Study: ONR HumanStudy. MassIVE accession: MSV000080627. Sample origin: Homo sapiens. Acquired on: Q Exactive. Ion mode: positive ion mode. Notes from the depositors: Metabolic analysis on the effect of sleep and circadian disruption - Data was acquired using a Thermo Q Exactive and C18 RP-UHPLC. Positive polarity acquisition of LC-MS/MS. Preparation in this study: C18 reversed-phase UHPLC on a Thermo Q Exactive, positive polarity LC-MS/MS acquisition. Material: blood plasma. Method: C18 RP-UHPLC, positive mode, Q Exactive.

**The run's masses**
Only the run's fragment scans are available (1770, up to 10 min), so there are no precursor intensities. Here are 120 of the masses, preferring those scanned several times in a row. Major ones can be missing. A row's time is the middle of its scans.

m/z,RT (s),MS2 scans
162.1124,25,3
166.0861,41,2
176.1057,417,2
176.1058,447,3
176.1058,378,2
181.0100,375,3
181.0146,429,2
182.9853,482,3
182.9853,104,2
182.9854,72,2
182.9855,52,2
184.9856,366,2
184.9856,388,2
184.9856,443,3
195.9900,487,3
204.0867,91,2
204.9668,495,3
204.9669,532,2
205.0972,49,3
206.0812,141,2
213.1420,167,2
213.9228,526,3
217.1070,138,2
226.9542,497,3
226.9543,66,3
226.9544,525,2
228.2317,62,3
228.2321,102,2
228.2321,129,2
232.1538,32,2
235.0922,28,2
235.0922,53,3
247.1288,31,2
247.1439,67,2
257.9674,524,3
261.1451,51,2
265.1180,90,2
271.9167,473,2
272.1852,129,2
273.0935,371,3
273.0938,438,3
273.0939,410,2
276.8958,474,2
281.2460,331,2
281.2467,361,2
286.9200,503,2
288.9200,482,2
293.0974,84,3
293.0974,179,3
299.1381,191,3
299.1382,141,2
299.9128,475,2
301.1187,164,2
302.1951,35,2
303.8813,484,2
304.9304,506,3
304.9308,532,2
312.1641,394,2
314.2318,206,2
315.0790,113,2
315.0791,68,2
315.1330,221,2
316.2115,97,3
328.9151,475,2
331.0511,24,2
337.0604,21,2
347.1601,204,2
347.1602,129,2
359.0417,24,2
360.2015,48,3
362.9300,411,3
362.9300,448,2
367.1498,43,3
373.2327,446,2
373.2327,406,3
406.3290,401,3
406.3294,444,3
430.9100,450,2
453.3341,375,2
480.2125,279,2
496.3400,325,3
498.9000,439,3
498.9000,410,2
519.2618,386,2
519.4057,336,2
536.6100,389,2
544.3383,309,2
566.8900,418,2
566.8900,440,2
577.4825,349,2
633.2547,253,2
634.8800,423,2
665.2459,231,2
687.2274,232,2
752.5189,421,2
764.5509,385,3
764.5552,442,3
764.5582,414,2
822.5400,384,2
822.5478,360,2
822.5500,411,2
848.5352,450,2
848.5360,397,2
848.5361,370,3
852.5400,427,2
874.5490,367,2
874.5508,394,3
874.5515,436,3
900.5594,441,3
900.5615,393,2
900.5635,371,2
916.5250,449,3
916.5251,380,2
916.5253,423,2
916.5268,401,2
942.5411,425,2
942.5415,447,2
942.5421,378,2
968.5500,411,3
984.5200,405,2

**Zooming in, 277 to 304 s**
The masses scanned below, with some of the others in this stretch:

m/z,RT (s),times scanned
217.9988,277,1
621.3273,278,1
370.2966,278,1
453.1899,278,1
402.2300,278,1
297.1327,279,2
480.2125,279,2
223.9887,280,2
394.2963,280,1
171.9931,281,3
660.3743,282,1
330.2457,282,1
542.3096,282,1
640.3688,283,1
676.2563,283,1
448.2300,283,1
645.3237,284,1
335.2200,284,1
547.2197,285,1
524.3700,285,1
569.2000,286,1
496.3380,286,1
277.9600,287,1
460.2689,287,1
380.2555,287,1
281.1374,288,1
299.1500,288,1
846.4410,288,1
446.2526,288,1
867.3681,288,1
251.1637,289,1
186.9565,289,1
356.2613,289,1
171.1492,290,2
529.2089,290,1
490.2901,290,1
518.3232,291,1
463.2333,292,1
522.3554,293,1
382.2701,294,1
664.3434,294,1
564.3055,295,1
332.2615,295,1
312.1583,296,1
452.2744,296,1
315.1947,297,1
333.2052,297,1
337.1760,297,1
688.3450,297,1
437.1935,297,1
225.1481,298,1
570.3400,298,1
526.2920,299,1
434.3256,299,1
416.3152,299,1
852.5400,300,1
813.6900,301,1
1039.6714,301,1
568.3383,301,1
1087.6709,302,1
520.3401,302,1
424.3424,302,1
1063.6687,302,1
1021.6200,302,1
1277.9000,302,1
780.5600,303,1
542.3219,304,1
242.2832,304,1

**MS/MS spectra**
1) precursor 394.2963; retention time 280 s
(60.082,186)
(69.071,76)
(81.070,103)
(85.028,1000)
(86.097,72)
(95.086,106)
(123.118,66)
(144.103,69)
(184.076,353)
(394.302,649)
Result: Candidate ion formulas, none certain: C23H40NO4+, score 0.60. Assuming C23H40NO4+: assigned ions: 184.076 C12H10NO+, 95.086 C7H11+, 86.097 C5H12N+, 85.028 C4H5O2+, 81.070 C6H9+, 69.071 C5H9+, 60.082 C3H10N+. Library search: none.

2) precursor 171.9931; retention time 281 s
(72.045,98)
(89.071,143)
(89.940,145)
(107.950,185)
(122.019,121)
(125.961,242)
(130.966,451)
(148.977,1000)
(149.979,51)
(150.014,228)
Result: Reads as inorganic or metal-containing ion. (p = 0.80)

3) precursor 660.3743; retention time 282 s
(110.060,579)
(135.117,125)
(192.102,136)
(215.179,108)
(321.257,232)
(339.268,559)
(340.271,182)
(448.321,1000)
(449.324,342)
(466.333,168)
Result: Ion formula probably C36H54NO10+. (p = 0.69). Class: Steroids and steroid derivatives.
Peaks: m/z 466.333 C30H44NO3+; m/z 448.321 C30H42NO2+; m/z 339.268 C24H35O+; m/z 321.257 C24H33+; m/z 215.179 C16H23+; m/z 192.102 C11H14NO2+; m/z 135.117 C10H15+; m/z 110.060 C6H8NO+

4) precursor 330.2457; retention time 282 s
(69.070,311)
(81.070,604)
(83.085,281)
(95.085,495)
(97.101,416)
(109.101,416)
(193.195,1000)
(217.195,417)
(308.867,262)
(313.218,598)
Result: Precursor loses NH3 to 313.218. Fragments with one fitting formula: 109.101 C8H13+, 97.101 C7H13+, 95.085 C7H11+, 83.085 C6H11+, 81.070 C6H9+, 69.070 C5H9+. Candidate ion formulas, none certain: C18H36NO2S+, score 0.38. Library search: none.

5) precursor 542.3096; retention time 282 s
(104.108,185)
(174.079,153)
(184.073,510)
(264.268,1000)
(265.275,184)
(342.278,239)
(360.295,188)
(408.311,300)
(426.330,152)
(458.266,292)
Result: Ion formula probably C24H49NO10P+. This scan alone may not settle the call. (p = 0.71).
Peaks: m/z 458.266 C23H41NO6P+; m/z 342.278 C23H36NO+; m/z 264.268 C18H34N+; m/z 184.073 C5H15NO4P+; m/z 104.108 C5H14NO+

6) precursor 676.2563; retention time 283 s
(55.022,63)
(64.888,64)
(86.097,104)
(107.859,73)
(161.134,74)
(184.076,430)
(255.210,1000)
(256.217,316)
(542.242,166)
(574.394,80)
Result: Fragments with one fitting formula: 86.097 C5H12N+. Candidate ion formulas, none certain: C26H47NO17P+, score 0.11. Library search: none.

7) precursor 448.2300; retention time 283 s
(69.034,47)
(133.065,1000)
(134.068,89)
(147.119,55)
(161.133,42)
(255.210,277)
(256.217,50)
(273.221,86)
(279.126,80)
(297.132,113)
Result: Likely formula C24H30O7 ([M+NH4]+, ion C24H34NO7+). This scan alone may not settle the call. (p = 0.74).
Peaks: m/z 297.132 C15H21O6+; m/z 273.221 C19H29O+; m/z 255.210 C19H27+; m/z 161.133 C12H17+; m/z 133.065 C9H9O+; m/z 69.034 C4H5O+

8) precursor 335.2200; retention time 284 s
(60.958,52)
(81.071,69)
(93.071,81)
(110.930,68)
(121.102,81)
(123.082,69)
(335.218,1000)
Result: The ion is C18H32NaO4+. This scan alone may not settle the call.

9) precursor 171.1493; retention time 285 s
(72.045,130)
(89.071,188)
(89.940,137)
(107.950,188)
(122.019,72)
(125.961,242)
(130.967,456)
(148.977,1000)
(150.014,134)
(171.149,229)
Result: Ion formula probably C9H19N2O+. Much of the strong signal is not assigned to this ion.

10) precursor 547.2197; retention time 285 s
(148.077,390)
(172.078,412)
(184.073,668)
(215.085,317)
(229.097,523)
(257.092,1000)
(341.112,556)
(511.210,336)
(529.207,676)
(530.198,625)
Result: Precursor loses H2O to 529.207. No confident formula. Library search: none.

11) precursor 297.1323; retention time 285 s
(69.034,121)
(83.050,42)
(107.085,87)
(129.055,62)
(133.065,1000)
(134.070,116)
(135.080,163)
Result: Ion formula probably C15H21O6+. (p = 0.66).
Peaks: m/z 135.080 C9H11O+; m/z 133.065 C9H9O+; m/z 129.055 C6H9O3+; m/z 107.085 C8H11+; m/z 83.050 C5H7O+; m/z 69.034 C4H5O+

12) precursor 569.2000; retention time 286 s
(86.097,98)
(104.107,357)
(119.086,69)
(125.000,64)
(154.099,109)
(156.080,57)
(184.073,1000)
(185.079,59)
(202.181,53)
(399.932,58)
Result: Fragments with one fitting formula: 119.086 C9H11+, 104.107 C5H14NO+, 86.097 C5H12N+. Often a marker: 104.107 (choline); isomers are possible. No confident formula. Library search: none.

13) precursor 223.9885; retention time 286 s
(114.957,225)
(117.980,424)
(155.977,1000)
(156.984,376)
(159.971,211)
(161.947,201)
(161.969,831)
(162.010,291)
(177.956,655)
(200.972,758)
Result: Reads as inorganic or metal-containing ion. (p = 0.80)

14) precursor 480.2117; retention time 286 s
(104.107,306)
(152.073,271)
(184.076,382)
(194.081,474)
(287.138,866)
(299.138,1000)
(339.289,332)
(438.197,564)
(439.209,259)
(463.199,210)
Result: Fragments with one fitting formula: 104.107 C5H14NO+. Often a marker: 104.107 (choline); isomers are possible. No confident formula. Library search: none.

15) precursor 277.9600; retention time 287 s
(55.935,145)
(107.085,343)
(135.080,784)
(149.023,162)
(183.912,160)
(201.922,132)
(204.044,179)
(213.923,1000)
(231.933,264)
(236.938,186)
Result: Reads as inorganic or metal-containing ion. (p = 0.80)

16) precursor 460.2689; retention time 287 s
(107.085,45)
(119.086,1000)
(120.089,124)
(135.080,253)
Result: Fragments with one fitting formula: 119.086 C9H11+. No confident formula. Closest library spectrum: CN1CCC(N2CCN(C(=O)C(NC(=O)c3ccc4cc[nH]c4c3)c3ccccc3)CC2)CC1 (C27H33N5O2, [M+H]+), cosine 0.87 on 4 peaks; too weak to name it.

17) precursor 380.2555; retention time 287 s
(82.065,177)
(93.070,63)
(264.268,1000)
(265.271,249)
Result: Likely the lipid SPBP 18:1;O2 (C18H38NO5P, [M+H]+).

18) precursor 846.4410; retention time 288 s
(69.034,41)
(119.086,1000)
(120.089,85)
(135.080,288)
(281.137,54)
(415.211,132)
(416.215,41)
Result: Ion formula probably C48H64NO12+. This ion alone may not settle the call. (p = 0.70).
Peaks: m/z 415.211 C24H31O6+; m/z 281.137 C15H21O5+; m/z 135.080 C9H11O+; m/z 119.086 C9H11+; m/z 69.034 C4H5O+

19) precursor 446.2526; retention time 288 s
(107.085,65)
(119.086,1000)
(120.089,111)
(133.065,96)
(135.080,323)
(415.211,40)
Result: Likely formula C25H32O6 ([M+NH4]+, ion C25H36NO6+). (p = 0.90).
Chance of each structure for C25H32O6 [M+NH4]+: 0.13 Cc1ccc(C2OC(C(O)CO)C3OC(c4ccc(C)c(C)c4)OC(C)C3O2)cc1C; 0.09 Cc1ccc(C2OC3COC(c4ccc(C(C)C)cc4)OC3C(C(O)CO)O2)cc1C; 0.05 Cc1ccc(C2OCC3OC(c4ccc(C(C)C)cc4)OC(C(O)CO)C3O2)cc1C; 0.73 none of these
Peaks: m/z 415.211 C24H31O6+; m/z 135.080 C9H11O+; m/z 133.065 C9H9O+; m/z 119.086 C9H11+; m/z 107.085 C8H11+

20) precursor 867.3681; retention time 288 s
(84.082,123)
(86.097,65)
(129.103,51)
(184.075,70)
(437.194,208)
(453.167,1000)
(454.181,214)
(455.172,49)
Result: Fragments with one fitting formula: 129.103 C6H13N2O+, 86.097 C5H12N+, 84.082 C5H10N+. No confident formula. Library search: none.

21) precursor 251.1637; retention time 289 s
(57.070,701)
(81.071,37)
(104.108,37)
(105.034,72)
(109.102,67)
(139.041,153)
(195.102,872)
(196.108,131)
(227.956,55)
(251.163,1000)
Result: Tentatively 3,5-Di-Tert-Butyl-4-Hydroxybenzoic Acid, CC(C)(C)c1cc(C(=O)O)cc(C(C)(C)C)c1O (C15H22O3, [M+H]+). (p = 0.69). Class: Benzene and substituted derivatives.
Chance of each structure for C15H22O3 [M+H]+: 0.69 3,5-Di-Tert-Butyl-4-Hydroxybenzoic Acid, CC(C)(C)c1cc(C(=O)O)cc(C(C)(C)C)c1O; 0.31 none of these
Peaks: m/z 251.163 C15H23O3+ (precursor); m/z 195.102 C11H15O3+; m/z 105.034 C7H5O+; m/z 81.071 C6H9+; m/z 57.070 C4H9+

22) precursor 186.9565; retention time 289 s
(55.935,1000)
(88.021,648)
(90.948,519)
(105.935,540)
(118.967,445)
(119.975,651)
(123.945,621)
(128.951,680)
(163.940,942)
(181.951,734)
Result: Reads as inorganic or metal-containing ion. (p = 0.80)

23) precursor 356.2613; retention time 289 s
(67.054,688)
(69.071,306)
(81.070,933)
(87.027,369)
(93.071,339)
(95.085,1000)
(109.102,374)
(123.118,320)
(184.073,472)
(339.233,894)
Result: Fragments with one fitting formula: 95.085 C7H11+, 93.071 C7H9+, 81.070 C6H9+, 69.071 C5H9+, 67.054 C5H7+. No confident formula. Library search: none.

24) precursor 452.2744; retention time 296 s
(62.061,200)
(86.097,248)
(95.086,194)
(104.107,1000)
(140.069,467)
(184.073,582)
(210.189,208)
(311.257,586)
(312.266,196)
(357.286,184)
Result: The ion is C21H43NO7P+. (p = 1.00). Class: Glycerophospholipids.
Peaks: m/z 311.257 C19H35O3+; m/z 184.073 C5H15NO4P+; m/z 104.107 C5H14NO+; m/z 95.086 C7H11+; m/z 86.097 C5H12N+; m/z 62.061 C2H8NO+

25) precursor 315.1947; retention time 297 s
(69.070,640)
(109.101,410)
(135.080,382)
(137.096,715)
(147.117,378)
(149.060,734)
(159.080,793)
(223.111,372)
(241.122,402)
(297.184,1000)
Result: Formula C20H26O3, ion [M+H]+. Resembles 4-Oxoretinoic acid (CC(C=CC1=C(C)C(=O)CCC1(C)C)=CC=CC(C)=CC(=O)O) but not peak for peak; possibly an isomer.
Peaks: m/z 297.184 C20H25O2+; m/z 241.122 C16H17O2+; m/z 159.080 C11H11O+; m/z 147.117 C11H15+; m/z 137.096 C9H13O+; m/z 135.080 C9H11O+; m/z 109.101 C8H13+; m/z 69.070 C5H9+

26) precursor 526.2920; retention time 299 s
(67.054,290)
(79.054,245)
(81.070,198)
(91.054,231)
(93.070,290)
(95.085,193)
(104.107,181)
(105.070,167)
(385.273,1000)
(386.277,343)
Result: The ion is C27H45NO7P+. (p = 1.00). Class: Glycerophospholipids.
Peaks: m/z 385.273 C25H37O3+; m/z 105.070 C8H9+; m/z 104.107 C5H14NO+; m/z 95.085 C7H11+; m/z 93.070 C7H9+; m/z 91.054 C7H7+; m/z 81.070 C6H9+; m/z 79.054 C6H7+; m/z 67.054 C5H7+

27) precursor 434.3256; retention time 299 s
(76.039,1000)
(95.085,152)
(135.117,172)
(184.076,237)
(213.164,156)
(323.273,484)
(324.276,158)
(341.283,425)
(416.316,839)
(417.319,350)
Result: C26H43NO4, [M+H]+: Glycolithocholic acid or an isomer (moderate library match). CC(CCC(=O)NCC(=O)O)C1CCC2C3CCC4CC(O)CCC4(C)C3CCC12C. Belongs to Lipids and lipid-like molecules > Steroids and steroid derivatives.
Peaks: m/z 416.316 C26H42NO3+; m/z 341.283 C24H37O+; m/z 323.273 C24H35+; m/z 213.164 C16H21+; m/z 135.117 C10H15+; m/z 95.085 C7H11+; m/z 76.039 C2H6NO2+

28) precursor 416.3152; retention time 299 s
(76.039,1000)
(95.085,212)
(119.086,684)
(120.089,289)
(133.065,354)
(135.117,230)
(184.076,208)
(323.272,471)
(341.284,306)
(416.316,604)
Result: Elutes with scan 27, and together they fit one molecule, C26H43NO4, as [M+H]+ there and [M+H-H2O]+ here. So this ion is probably C26H42NO3+.
Peaks: m/z 416.316 C26H42NO3+ (precursor); m/z 341.284 C24H37O+; m/z 323.272 C24H35+; m/z 184.076 C12H10NO+; m/z 135.117 C10H15+; m/z 133.065 C9H9O+; m/z 119.086 C9H11+; m/z 95.085 C7H11+; m/z 76.039 C2H6NO2+

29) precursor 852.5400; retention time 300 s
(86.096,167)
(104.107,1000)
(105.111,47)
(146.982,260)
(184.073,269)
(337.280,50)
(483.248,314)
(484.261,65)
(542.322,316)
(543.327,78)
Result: Ion formula probably C44H80NNaO11P+. This scan alone may not settle the call. (p = 0.74).
Peaks: m/z 484.261 C19H44NNaO9P+; m/z 146.982 C2H5NaO4P+; m/z 104.107 C5H14NO+; m/z 86.096 C5H12N+

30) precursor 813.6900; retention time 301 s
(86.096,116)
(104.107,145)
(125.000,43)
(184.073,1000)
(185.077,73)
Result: Fragments with one fitting formula: 104.107 C5H14NO+, 86.096 C5H12N+. No confident formula. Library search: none.

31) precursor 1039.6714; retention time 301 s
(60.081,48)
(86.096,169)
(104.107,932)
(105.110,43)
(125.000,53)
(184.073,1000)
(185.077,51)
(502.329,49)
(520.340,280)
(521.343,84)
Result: Ion formula probably C52H101N2O14P2+. (p = 0.84). Class: Glycerophospholipids.
Peaks: m/z 184.073 C5H15NO4P+; m/z 125.000 C2H6O4P+; m/z 104.107 C5H14NO+; m/z 86.096 C5H12N+; m/z 60.081 C3H10N+

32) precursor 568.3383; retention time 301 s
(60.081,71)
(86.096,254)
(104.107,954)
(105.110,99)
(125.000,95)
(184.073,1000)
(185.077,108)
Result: Fragments are those of a lysophosphatidylcholine. Mass fits LPC 22:6, C30H50NO7P, as [M+H]+. Double-bond position and branching are not determined.
Peaks: m/z 184.073 C5H15NO4P+; m/z 125.000 C2H6O4P+; m/z 104.107 C5H14NO+; m/z 86.096 C5H12N+; m/z 60.081 C3H10N+

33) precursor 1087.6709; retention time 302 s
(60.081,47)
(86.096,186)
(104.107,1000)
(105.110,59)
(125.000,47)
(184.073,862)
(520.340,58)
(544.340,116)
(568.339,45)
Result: Ion formula probably C56H101N2O14P2+. (p = 0.59).
Peaks: m/z 184.073 C5H15NO4P+; m/z 125.000 C2H6O4P+; m/z 104.107 C5H14NO+; m/z 86.096 C5H12N+; m/z 60.081 C3H10N+

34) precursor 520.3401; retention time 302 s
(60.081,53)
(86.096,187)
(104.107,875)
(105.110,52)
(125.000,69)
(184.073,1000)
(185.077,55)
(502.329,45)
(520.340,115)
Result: lysophosphatidylcholine; LPC 18:2; C26H50NO7P; [M+H]+. The chain is known only by its carbons and double bonds.
Peaks: m/z 520.340 C26H51NO7P+ (precursor); m/z 502.329 C26H49NO6P+; m/z 184.073 C5H15NO4P+; m/z 125.000 C2H6O4P+; m/z 104.107 C5H14NO+; m/z 86.096 C5H12N+; m/z 60.081 C3H10N+

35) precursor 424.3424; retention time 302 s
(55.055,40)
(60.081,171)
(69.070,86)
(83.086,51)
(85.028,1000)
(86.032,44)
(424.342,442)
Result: The ion is C25H46NO4+. (p = 1.00). Class: Fatty Acyls.
Peaks: m/z 424.342 C25H46NO4+ (precursor); m/z 85.028 C4H5O2+; m/z 83.086 C6H11+; m/z 69.070 C5H9+; m/z 60.081 C3H10N+; m/z 55.055 C4H7+

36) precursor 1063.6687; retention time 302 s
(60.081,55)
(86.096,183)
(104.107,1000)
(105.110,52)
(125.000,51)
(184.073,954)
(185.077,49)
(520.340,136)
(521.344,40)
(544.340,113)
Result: Fragments with one fitting formula: 104.107 C5H14NO+, 86.096 C5H12N+, 60.081 C3H10N+. Often a marker: 104.107 (choline); isomers are possible. No confident formula. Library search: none.

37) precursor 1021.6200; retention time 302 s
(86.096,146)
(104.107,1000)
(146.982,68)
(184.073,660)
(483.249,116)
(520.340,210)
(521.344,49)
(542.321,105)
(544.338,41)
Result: Fragments with one fitting formula: 104.107 C5H14NO+, 86.096 C5H12N+. Often a marker: 104.107 (choline); isomers are possible. No confident formula. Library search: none.

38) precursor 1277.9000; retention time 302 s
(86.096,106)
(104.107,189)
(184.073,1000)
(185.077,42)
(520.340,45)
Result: Fragments with one fitting formula: 104.107 C5H14NO+, 86.096 C5H12N+. Often a marker: 104.107 (choline); isomers are possible. No confident formula. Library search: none.

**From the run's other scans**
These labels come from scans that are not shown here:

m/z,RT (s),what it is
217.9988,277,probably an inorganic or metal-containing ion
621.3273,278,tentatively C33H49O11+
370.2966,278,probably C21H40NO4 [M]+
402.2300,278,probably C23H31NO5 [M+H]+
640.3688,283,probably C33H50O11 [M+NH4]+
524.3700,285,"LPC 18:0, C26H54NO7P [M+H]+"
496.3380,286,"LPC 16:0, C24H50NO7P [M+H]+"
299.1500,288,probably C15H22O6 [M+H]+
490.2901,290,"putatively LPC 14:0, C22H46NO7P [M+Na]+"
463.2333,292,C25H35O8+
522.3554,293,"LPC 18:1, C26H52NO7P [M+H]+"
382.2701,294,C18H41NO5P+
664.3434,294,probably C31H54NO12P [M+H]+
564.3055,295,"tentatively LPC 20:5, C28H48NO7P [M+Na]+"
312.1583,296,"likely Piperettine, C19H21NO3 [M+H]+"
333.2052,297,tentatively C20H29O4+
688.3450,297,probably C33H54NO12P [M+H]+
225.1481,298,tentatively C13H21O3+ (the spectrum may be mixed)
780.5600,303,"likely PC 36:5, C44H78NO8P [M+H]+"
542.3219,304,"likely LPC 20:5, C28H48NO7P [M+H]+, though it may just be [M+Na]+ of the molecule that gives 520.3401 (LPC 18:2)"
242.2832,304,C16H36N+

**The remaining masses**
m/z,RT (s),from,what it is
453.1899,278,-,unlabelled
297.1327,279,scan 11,tentatively C15H21O6+
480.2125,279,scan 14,unlabelled
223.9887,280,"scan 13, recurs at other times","probably an inorganic or metal-containing ion (perhaps background, or a peak's tail)"
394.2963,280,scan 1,unlabelled
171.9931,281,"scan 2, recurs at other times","probably an inorganic or metal-containing ion (perhaps background, or a peak's tail)"
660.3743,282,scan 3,tentatively C36H54NO10+
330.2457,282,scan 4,unlabelled
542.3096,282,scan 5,tentatively C24H49NO10P+
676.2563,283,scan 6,unlabelled
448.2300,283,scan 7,probably C24H30O7 [M+NH4]+
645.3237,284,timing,probably [M+Na]+ of the molecule that gives 640.3688 (C33H50O11)
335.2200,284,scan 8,probably C18H32NaO4+
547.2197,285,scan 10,unlabelled
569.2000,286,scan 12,unlabelled
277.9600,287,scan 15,probably an inorganic or metal-containing ion
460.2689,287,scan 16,unlabelled
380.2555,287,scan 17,"likely SPBP 18:1;O2, C18H38NO5P [M+H]+"
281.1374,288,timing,probably [M+H-H2O]+ of the molecule that gives 299.1500 (C15H22O6)
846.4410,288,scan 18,tentatively C48H64NO12+
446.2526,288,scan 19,probably C25H32O6 [M+NH4]+
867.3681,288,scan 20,unlabelled
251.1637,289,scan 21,"tentatively 3,5-Di-Tert-Butyl-4-Hydroxybenzoic Acid, C15H22O3 [M+H]+, usually a lab contaminant"
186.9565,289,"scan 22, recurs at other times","probably an inorganic or metal-containing ion (perhaps background, or a peak's tail)"
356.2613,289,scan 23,unlabelled
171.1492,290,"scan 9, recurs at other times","tentatively C9H19N2O+ (the spectrum may be mixed) (perhaps background, or a peak's tail)"
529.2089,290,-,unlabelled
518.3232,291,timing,probably [M+Na]+ of the molecule that gives 496.3380 (LPC 16:0)
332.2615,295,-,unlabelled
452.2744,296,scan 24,C21H43NO7P+
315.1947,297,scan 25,"tentatively 4-Oxoretinoic acid or an isomer, C20H26O3 [M+H]+"
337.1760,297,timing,probably [M+Na]+ of the molecule that gives 315.1947 (tentatively 4-Oxoretinoic acid or an isomer)
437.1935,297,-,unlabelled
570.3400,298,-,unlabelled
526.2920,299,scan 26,C27H45NO7P+
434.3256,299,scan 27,"tentatively Glycolithocholic acid or an isomer, C26H43NO4 [M+H]+"
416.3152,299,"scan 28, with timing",probably [M+H-H2O]+ of the molecule that gives 434.3256 (tentatively Glycolithocholic acid or an isomer)
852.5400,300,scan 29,tentatively C44H80NNaO11P+
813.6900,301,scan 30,unlabelled
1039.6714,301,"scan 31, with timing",probably [2M+H]+ of the molecule that gives 520.3401 (LPC 18:2)
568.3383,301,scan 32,"LPC 22:6, C30H50NO7P [M+H]+"
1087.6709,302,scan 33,tentatively C56H101N2O14P2+
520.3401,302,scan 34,"LPC 18:2, C26H50NO7P [M+H]+"
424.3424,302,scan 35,C25H46NO4+
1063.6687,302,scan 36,unlabelled
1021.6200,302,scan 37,unlabelled
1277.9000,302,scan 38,unlabelled

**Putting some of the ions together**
- At 283 s, 2 masses probably come from one molecule, C33H50O11: 640.3688 [M+NH4]+ and 645.3237 [M+Na]+.
- At 286 s, 2 masses probably come from one molecule, LPC 16:0 (C24H50NO7P): 496.3380 [M+H]+ and 518.3232 [M+Na]+.
- At 288 s, 2 masses probably come from one molecule, C15H22O6: 299.1500 [M+H]+ and 281.1374 [M+H-H2O]+.
- At 297 s, 2 masses probably come from one molecule, tentatively 4-Oxoretinoic acid or an isomer (C20H26O3): 315.1947 [M+H]+ and 337.1760 [M+Na]+.
- At 299 s, 2 masses probably come from one molecule, tentatively Glycolithocholic acid or an isomer (C26H43NO4): 434.3256 [M+H]+ and 416.3152 [M+H-H2O]+.
- At 302 s, 2 masses probably come from one molecule, LPC 18:2 (C26H50NO7P): 520.3401 [M+H]+ and 1039.6714 [2M+H]+.